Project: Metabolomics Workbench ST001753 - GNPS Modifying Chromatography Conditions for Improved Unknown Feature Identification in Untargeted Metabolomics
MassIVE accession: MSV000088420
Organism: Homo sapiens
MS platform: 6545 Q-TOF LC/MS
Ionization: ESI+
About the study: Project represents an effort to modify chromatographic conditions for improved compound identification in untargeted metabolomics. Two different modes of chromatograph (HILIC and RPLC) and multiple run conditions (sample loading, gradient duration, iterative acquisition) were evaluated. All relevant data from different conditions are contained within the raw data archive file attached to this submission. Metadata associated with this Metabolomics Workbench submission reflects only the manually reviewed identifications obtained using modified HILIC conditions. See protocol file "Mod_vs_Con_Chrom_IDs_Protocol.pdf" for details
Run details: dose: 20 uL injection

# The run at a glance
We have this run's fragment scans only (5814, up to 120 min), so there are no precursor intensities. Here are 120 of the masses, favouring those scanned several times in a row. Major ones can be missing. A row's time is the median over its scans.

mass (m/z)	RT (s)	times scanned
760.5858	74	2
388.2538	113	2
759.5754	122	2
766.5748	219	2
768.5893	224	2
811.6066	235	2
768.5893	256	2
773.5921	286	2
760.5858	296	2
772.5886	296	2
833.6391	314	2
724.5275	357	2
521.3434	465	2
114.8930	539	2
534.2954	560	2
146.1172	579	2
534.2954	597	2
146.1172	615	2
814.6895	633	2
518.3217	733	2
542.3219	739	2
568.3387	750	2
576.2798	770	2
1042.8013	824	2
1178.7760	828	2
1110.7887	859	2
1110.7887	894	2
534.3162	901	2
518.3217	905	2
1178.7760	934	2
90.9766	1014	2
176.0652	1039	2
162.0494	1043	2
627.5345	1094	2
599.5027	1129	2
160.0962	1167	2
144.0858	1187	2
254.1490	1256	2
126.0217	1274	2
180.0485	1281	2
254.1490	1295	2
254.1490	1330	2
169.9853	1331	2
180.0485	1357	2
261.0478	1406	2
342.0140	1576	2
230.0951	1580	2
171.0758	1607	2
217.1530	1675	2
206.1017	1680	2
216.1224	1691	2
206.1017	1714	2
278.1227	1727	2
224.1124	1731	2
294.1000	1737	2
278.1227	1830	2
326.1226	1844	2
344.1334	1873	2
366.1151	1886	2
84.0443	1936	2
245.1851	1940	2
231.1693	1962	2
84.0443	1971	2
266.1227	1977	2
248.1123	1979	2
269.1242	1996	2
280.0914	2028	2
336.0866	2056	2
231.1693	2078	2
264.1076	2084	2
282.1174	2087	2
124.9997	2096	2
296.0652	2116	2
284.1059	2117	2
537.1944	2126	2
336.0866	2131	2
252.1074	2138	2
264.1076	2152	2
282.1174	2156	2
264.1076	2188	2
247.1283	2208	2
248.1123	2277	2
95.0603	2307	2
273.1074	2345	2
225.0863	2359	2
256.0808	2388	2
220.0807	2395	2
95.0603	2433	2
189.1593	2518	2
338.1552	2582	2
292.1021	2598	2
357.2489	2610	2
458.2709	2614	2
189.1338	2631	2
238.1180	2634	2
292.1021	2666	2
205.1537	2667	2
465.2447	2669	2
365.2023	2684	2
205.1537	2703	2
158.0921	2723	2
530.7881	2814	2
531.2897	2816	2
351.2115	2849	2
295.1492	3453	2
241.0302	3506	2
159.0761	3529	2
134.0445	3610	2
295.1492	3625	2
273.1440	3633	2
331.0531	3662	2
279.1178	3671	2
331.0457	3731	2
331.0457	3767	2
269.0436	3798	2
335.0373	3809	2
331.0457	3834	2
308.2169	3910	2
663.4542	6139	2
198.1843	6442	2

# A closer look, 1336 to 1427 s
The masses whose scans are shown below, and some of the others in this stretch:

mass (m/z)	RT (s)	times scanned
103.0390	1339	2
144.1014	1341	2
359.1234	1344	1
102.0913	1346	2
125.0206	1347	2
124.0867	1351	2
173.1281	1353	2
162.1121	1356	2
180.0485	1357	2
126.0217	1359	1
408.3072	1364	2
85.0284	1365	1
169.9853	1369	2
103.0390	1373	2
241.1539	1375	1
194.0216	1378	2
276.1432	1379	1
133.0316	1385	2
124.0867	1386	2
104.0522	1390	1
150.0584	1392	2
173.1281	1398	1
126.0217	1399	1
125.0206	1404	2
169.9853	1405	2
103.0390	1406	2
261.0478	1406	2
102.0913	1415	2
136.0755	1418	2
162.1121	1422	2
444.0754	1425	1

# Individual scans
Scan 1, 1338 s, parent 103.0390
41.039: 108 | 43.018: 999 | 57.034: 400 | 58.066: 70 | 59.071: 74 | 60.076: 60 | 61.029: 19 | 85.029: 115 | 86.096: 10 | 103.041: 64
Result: Ion formula C4H7O3+; adduct and structure open. Estimated probability 1.00.
Peaks:
- m/z 85.029 C4H5O2+ loss of H2O
- m/z 57.034 C3H5O+ loss of CH2O2
- m/z 43.018 C2H3O+ loss of C2H4O2
- m/z 41.039 C3H5+ loss of CH2O3

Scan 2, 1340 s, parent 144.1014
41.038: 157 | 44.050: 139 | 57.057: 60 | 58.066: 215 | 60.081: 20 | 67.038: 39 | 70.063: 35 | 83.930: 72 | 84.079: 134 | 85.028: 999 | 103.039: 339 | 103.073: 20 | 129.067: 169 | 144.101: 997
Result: Ion formula C7H14NO2+; adduct and structure open. Estimated probability 0.96.
Peaks:
- m/z 144.101 C7H14NO2+ (precursor)
- m/z 85.028 C4H5O2+ loss of C3H9N
- m/z 58.066 C3H8N+ loss of C4H6O2
- m/z 44.050 C2H6N+
- m/z 41.038 C3H5+

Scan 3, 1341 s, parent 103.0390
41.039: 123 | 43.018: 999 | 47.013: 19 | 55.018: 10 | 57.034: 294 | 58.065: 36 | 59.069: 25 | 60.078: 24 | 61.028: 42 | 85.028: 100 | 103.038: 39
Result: Ion formula C4H7O3+; adduct and structure open. Estimated probability 1.00.
Peaks:
- m/z 103.038 C4H7O3+ (precursor)
- m/z 85.028 C4H5O2+ loss of H2O
- m/z 61.028 C2H5O2+ loss of C2H2O
- m/z 57.034 C3H5O+ loss of CH2O2
- m/z 43.018 C2H3O+ loss of C2H4O2
- m/z 41.039 C3H5+ loss of CH2O3

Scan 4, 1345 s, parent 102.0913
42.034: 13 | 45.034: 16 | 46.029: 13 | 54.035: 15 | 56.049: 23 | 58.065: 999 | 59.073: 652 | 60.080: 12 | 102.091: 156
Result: Ion formula C5H12NO+; adduct and structure open. Estimated probability 0.97. Likely class: Organonitrogen compounds.
Peaks:
- m/z 102.091 C5H12NO+ (precursor)
- m/z 58.065 C3H8N+ loss of C2H4O

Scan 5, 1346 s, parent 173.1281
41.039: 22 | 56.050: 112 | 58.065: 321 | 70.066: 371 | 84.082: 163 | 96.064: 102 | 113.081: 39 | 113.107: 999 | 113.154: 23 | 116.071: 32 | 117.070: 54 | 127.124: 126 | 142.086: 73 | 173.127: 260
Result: Likely formula C8H16N2O2 ([M+H]+, ion C8H17N2O2+). Estimated probability 0.96.
Structure candidates for C8H16N2O2 [M+H]+, most likely first:
- 2-(1,4-dimethylpiperazin-2-yl)acetic acid, CN1CCN(C)C(CC(=O)O)C1: 41%
- something else: 59%
Peaks:
- m/z 173.127 C8H17N2O2+ (precursor)
- m/z 142.086 C7H12NO2+ loss of CH5N
- m/z 113.107 C6H13N2+ loss of C2H4O2
- m/z 70.066 C4H8N+
- m/z 58.065 C3H8N+
- m/z 56.050 C3H6N+

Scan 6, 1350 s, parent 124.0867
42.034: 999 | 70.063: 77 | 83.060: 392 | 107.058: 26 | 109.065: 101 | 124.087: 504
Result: Ion formula C6H10N3+; adduct and structure open. Estimated probability 1.00.
Peaks:
- m/z 124.087 C6H10N3+ (precursor)
- m/z 83.060 C4H7N2+ loss of C2H3N
- m/z 42.034 C2H4N+ loss of C4H6N2

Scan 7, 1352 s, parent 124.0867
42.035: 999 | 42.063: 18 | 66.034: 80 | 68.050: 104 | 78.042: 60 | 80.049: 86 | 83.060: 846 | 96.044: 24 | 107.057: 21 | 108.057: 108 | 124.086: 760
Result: Ion formula C6H10N3+; adduct and structure open. Estimated probability 1.00.
Peaks:
- m/z 124.086 C6H10N3+ (precursor)
- m/z 83.060 C4H7N2+ loss of C2H3N
- m/z 80.049 C5H6N+ loss of CH4N2
- m/z 68.050 C4H6N+ loss of C2H4N2
- m/z 66.034 C4H4N+ loss of C2H6N2
- m/z 42.035 C2H4N+ loss of C4H6N2

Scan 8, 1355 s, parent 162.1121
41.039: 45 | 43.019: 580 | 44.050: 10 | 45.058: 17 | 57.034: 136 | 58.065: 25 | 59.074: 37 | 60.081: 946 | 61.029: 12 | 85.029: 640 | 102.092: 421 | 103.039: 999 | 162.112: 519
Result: Ion formula C7H16NO3+; adduct and structure open. Estimated probability 1.00.
Peaks:
- m/z 162.112 C7H16NO3+ (precursor)
- m/z 103.039 C4H7O3+ loss of C3H9N
- m/z 102.092 C5H12NO+ loss of C2H4O2
- m/z 85.029 C4H5O2+
- m/z 60.081 C3H10N+
- m/z 57.034 C3H5O+
- m/z 43.019 C2H3O+
- m/z 41.039 C3H5+

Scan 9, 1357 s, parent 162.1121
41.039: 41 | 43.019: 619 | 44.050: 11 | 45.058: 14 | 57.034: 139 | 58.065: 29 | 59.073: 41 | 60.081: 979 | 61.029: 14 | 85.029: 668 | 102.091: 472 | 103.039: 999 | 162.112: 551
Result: Ion formula C7H16NO3+; adduct and structure open. Estimated probability 1.00. Likely class: Organonitrogen compounds.
Peaks:
- m/z 162.112 C7H16NO3+ (precursor)
- m/z 103.039 C4H7O3+ loss of C3H9N
- m/z 102.091 C5H12NO+ loss of C2H4O2
- m/z 85.029 C4H5O2+
- m/z 60.081 C3H10N+
- m/z 57.034 C3H5O+
- m/z 43.019 C2H3O+
- m/z 41.039 C3H5+

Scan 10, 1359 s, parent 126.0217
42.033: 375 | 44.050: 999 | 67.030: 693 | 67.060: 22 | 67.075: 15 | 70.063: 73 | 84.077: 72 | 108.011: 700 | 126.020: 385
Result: Likely Taurine, NCCS(=O)(=O)O or a close isomer (C2H7NO3S, [M+H]+). Estimated probability 0.76. Likely class: Organic sulfonic acids and derivatives.
Structure candidates for C2H7NO3S [M+H]+, most likely first:
- Taurine, NCCS(=O)(=O)O: 39%
- something else: 61%
Peaks:
- m/z 108.011 C2H6NO2S+ loss of H2O
- m/z 44.050 C2H6N+ loss of H2O3S
- m/z 42.033 C2H4N+

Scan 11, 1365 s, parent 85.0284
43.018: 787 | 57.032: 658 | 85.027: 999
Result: Ion formula C4H5O2+; adduct and structure open. Another ion of the same compound would help confirm this. Estimated probability 0.98.
Peaks:
- m/z 85.027 C4H5O2+ (precursor)
- m/z 43.018 C2H3O+ loss of C2H2O

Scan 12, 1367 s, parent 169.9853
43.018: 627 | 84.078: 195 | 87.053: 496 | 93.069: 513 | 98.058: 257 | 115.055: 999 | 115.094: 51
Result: Unassigned.

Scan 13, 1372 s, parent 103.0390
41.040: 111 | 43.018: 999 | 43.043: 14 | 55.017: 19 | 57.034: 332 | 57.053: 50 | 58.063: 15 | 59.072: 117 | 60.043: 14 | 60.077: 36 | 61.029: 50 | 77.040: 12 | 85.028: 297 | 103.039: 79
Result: Ion formula C4H7O3+; adduct and structure open. Estimated probability 1.00.
Peaks:
- m/z 103.039 C4H7O3+ (precursor)
- m/z 85.028 C4H5O2+ loss of H2O
- m/z 57.034 C3H5O+ loss of CH2O2
- m/z 43.018 C2H3O+ loss of C2H4O2
- m/z 41.040 C3H5+ loss of CH2O3

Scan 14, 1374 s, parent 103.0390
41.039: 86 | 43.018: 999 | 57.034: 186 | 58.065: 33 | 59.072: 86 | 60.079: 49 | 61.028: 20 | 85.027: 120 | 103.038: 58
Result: Ion formula C4H7O3+; adduct and structure open. Estimated probability 1.00.
Peaks:
- m/z 103.038 C4H7O3+ (precursor)
- m/z 85.027 C4H5O2+ loss of H2O
- m/z 57.034 C3H5O+ loss of CH2O2
- m/z 43.018 C2H3O+ loss of C2H4O2
- m/z 41.039 C3H5+ loss of CH2O3

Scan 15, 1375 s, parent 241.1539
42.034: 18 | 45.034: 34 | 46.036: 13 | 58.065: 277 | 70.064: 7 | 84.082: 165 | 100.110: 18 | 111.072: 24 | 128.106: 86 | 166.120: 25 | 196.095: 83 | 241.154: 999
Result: Ion formula C12H21N2O3+; adduct and structure open. Estimated probability 1.00. Likely class: Carboxylic acids and derivatives.
Peaks:
- m/z 241.154 C12H21N2O3+ (precursor)
- m/z 128.106 C7H14NO+
- m/z 84.082 C5H10N+
- m/z 58.065 C3H8N+
- m/z 45.034 C2H5O+
- m/z 42.034 C2H4N+

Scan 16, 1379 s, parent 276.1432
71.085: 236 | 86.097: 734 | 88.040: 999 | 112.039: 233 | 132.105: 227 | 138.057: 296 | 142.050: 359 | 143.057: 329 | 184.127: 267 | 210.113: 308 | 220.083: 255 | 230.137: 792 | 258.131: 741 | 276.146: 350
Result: Likely formula C12H21NO6 ([M+H]+, ion C12H22NO6+). Estimated probability 0.70.
Structure candidates for C12H23NO7 [M+H-H2O]+, most likely first:
- CC(C)CC(NCC(=O)C(O)C(O)C(O)CO)C(=O)O: 19%
- CC(C)CC(NC(C=O)C(O)C(O)C(O)CO)C(=O)O: 9%
- something else: 72%
Peaks:
- m/z 276.146 C12H22NO6+ (precursor)
- m/z 220.083 C8H14NO6+ loss of C4H8
- m/z 210.113 C11H16NO3+
- m/z 142.050 C6H8NO3+
- m/z 112.039 C5H6NO2+
- m/z 88.040 C3H6NO2+
- m/z 86.097 C5H12N+
- m/z 71.085 C5H11+

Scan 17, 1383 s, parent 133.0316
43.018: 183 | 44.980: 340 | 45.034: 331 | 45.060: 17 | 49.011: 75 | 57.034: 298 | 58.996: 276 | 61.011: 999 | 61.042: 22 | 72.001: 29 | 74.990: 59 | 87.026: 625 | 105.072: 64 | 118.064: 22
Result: Likely formula C5H8O2S ([M+H]+, ion C5H9O2S+). Estimated probability 0.93.
Structure candidates for C5H8O2S [M+H]+, most likely first:
- 3-methylsulfanyloxolan-2-one, CSC1CCOC1=O: 23%
- something else: 77%
Peaks:
- m/z 87.026 C4H7S+ loss of CH2O2
- m/z 74.990 C2H3OS+ loss of C3H6O
- m/z 61.011 C2H5S+ loss of C3H4O2
- m/z 58.996 C2H3S+ loss of C3H6O2
- m/z 57.034 C3H5O+ loss of C2H4OS
- m/z 49.011 CH5S+ loss of C4H4O2
- m/z 45.034 C2H5O+ loss of C3H4OS
- m/z 44.980 CHS+ loss of C4H8O2
- m/z 43.018 C2H3O+ loss of C3H6OS

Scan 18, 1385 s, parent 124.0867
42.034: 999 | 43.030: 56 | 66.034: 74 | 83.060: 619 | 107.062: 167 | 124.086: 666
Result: Ion formula C6H10N3+; adduct and structure open. Estimated probability 1.00.
Peaks:
- m/z 124.086 C6H10N3+ (precursor)
- m/z 83.060 C4H7N2+ loss of C2H3N
- m/z 66.034 C4H4N+ loss of C2H6N2
- m/z 42.034 C2H4N+ loss of C4H6N2

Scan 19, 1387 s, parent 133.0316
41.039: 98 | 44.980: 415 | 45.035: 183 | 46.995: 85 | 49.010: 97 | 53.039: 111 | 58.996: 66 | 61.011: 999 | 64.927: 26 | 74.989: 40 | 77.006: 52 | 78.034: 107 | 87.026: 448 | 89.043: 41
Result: Likely formula C5H8O2S ([M+H]+, ion C5H9O2S+). Estimated probability 0.95.
Structure candidates for C5H8O2S [M+H]+, most likely first:
- 3-methylsulfanyloxolan-2-one, CSC1CCOC1=O: 23%
- something else: 77%
Peaks:
- m/z 89.043 C4H9S+ loss of CO2
- m/z 87.026 C4H7S+ loss of CH2O2
- m/z 77.006 C2H5OS+ loss of C3H4O
- m/z 74.989 C2H3OS+ loss of C3H6O
- m/z 61.011 C2H5S+ loss of C3H4O2
- m/z 58.996 C2H3S+ loss of C3H6O2
- m/z 53.039 C4H5+ loss of CH4O2S
- m/z 49.010 CH5S+ loss of C4H4O2
- m/z 46.995 CH3S+ loss of C4H6O2
- m/z 44.980 CHS+ loss of C4H8O2
- m/z 41.039 C3H5+ loss of C2H4O2S

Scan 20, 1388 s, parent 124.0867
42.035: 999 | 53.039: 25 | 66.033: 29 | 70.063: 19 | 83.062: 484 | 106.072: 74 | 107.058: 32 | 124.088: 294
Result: Ion formula C6H10N3+; adduct and structure open. Estimated probability 0.98.
Peaks:
- m/z 42.035 C2H4N+ loss of C4H6N2

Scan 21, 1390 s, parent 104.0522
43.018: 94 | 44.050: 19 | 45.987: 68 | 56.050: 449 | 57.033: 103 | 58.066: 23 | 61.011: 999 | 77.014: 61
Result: Likely formula C4H9NS ([M+H]+, ion C4H10NS+). Estimated probability 0.92.
Structure candidates for C4H9NS [M+H]+, most likely first:
- CSCCC=N (in silico): 17%
- 1-(methylsulfanylmethyl)aziridine, CSCN1CC1: 10%
- N-(methylsulfanylmethyl)ethenamine, C=CNCSC: 5%
- something else: 68%
Peaks:
- m/z 61.011 C2H5S+ loss of C2H5N
- m/z 56.050 C3H6N+ loss of CH4S

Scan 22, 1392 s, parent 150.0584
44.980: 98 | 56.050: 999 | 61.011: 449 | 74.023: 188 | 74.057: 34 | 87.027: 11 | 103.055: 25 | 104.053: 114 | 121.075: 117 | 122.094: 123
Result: Putatively Methionine (C5H11NO2S, [M+H]+): CSCCC(N)C(=O)O.
Peaks:
- m/z 104.053 C4H10NS+ loss of CH2O2
- m/z 87.027 C4H7S+ loss of CH5NO2
- m/z 74.023 C2H4NO2+ loss of C3H8S
- m/z 61.011 C2H5S+ loss of C3H7NO2
- m/z 56.050 C3H6N+ loss of C2H6O2S

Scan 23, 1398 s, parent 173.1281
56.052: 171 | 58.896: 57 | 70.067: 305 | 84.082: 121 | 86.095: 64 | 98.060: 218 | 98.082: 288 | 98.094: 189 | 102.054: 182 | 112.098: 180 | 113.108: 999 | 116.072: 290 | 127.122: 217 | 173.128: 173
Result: Likely formula C8H16N2O2 ([M+H]+, ion C8H17N2O2+). Estimated probability 0.96.
Peaks:
- m/z 173.128 C8H17N2O2+ (precursor)
- m/z 127.122 C7H15N2+ loss of CH2O2
- m/z 116.072 C5H10NO2+ loss of C3H7N
- m/z 113.108 C6H13N2+ loss of C2H4O2
- m/z 98.060 C5H8NO+ loss of C3H9NO

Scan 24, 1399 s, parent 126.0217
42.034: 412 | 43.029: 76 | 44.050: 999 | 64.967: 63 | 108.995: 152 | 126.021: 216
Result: C2H7NO3S, seen as [M+H]+; assigned to Taurine, NCCS(=O)(=O)O. Estimated probability 0.97. Likely class: Organic sulfonic acids and derivatives.
Structure candidates for C2H7NO3S [M+H]+, most likely first:
- Taurine, NCCS(=O)(=O)O: 97%
- something else: 3%
Peaks:
- m/z 126.021 C2H8NO3S+ (precursor)
- m/z 108.995 C2H5O3S+ loss of NH3
- m/z 44.050 C2H6N+ loss of H2O3S
- m/z 42.034 C2H4N+

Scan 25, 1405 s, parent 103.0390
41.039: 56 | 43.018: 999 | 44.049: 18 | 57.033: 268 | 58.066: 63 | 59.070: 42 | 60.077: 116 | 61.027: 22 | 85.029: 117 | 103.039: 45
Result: Ion formula C4H7O3+; adduct and structure open. Estimated probability 1.00.
Peaks:
- m/z 103.039 C4H7O3+ (precursor)
- m/z 85.029 C4H5O2+ loss of H2O
- m/z 57.033 C3H5O+ loss of CH2O2
- m/z 43.018 C2H3O+ loss of C2H4O2
- m/z 41.039 C3H5+ loss of CH2O3

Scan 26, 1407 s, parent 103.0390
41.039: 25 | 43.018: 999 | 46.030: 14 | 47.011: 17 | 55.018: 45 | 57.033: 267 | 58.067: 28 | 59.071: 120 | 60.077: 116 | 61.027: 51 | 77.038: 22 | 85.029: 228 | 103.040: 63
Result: Ion formula C4H7O3+; adduct and structure open. Estimated probability 1.00.
Peaks:
- m/z 103.040 C4H7O3+ (precursor)
- m/z 85.029 C4H5O2+ loss of H2O
- m/z 57.033 C3H5O+ loss of CH2O2
- m/z 55.018 C3H3O+ loss of CH4O2
- m/z 43.018 C2H3O+ loss of C2H4O2

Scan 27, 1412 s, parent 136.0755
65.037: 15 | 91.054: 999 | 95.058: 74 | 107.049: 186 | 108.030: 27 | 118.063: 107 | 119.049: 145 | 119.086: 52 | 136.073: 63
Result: Ion formula C8H10NO+; adduct and structure open. Estimated probability 1.00.
Peaks:
- m/z 119.049 C8H7O+ loss of NH3
- m/z 107.049 C7H7O+ loss of CH3N
- m/z 91.054 C7H7+ loss of CH3NO

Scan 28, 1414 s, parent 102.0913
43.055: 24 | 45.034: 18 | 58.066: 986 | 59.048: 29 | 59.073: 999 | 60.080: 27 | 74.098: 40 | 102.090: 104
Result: Ion formula C5H12NO+; adduct and structure open. Estimated probability 0.97. Likely class: Organonitrogen compounds.
Peaks:
- m/z 102.090 C5H12NO+ (precursor)
- m/z 58.066 C3H8N+ loss of C2H4O

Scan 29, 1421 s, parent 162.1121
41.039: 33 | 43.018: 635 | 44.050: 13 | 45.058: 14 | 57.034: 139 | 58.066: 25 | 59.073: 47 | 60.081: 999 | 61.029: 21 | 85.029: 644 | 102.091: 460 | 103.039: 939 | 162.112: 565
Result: Ion formula C7H16NO3+; adduct and structure open. Estimated probability 1.00. Likely class: Organonitrogen compounds.
Peaks:
- m/z 162.112 C7H16NO3+ (precursor)
- m/z 103.039 C4H7O3+ loss of C3H9N
- m/z 102.091 C5H12NO+ loss of C2H4O2
- m/z 85.029 C4H5O2+
- m/z 60.081 C3H10N+
- m/z 57.034 C3H5O+
- m/z 43.018 C2H3O+

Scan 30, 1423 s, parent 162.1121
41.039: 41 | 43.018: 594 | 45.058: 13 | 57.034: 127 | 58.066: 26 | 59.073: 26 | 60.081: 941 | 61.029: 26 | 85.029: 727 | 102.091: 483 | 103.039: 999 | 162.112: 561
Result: Ion formula C7H16NO3+; adduct and structure open. Estimated probability 1.00. Likely class: Organonitrogen compounds.
Peaks:
- m/z 162.112 C7H16NO3+ (precursor)
- m/z 103.039 C4H7O3+ loss of C3H9N
- m/z 102.091 C5H12NO+ loss of C2H4O2
- m/z 85.029 C4H5O2+
- m/z 60.081 C3H10N+
- m/z 57.034 C3H5O+
- m/z 43.018 C2H3O+
- m/z 41.039 C3H5+

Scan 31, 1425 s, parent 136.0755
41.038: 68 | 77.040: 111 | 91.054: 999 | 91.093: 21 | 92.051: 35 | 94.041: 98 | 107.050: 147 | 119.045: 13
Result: Ion formula C8H10NO+; adduct and structure open. Estimated probability 1.00.
Peaks:
- m/z 107.050 C7H7O+ loss of CH3N
- m/z 91.054 C7H7+ loss of CH3NO
- m/z 41.038 C3H5+ loss of C5H5NO

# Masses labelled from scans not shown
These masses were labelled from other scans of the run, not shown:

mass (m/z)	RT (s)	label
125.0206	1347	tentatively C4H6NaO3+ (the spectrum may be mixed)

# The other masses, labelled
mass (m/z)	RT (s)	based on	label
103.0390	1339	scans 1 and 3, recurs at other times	C4H7O3+ (perhaps background, or a peak's tail)
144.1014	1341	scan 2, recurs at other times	C7H14NO2+ (perhaps background, or a peak's tail)
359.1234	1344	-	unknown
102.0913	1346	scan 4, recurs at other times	C5H12NO+ (perhaps background, or a peak's tail)
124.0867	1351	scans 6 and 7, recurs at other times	C6H10N3+ (perhaps background, or a peak's tail)
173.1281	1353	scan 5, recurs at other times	probably C8H16N2O2 [M+H]+ (perhaps background, or a peak's tail)
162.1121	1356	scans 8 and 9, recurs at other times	C7H16NO3+ (perhaps background, or a peak's tail)
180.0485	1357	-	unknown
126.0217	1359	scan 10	likely Taurine or an isomer, C2H7NO3S [M+H]+
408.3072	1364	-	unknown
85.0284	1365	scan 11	probably C4H5O2+
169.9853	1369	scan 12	unknown
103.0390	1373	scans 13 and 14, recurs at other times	C4H7O3+ (perhaps background, or a peak's tail)
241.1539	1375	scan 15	C12H21N2O3+
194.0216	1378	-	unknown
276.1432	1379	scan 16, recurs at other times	probably C12H21NO6 [M+H]+ (perhaps background, or a peak's tail)
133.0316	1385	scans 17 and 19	probably C5H8O2S [M+H]+
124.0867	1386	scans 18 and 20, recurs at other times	C6H10N3+ (perhaps background, or a peak's tail)
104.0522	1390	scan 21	probably C4H9NS [M+H]+
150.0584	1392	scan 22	putatively Methionine, C5H11NO2S [M+H]+
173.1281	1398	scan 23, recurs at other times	probably C8H16N2O2 [M+H]+ (perhaps background, or a peak's tail)
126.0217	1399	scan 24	Taurine, C2H7NO3S [M+H]+
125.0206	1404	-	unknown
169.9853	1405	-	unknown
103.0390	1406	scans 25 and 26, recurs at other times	C4H7O3+ (perhaps background, or a peak's tail)
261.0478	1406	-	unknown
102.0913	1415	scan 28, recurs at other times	C5H12NO+ (perhaps background, or a peak's tail)
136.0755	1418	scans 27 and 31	C8H10NO+
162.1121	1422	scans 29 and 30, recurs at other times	C7H16NO3+ (perhaps background, or a peak's tail)
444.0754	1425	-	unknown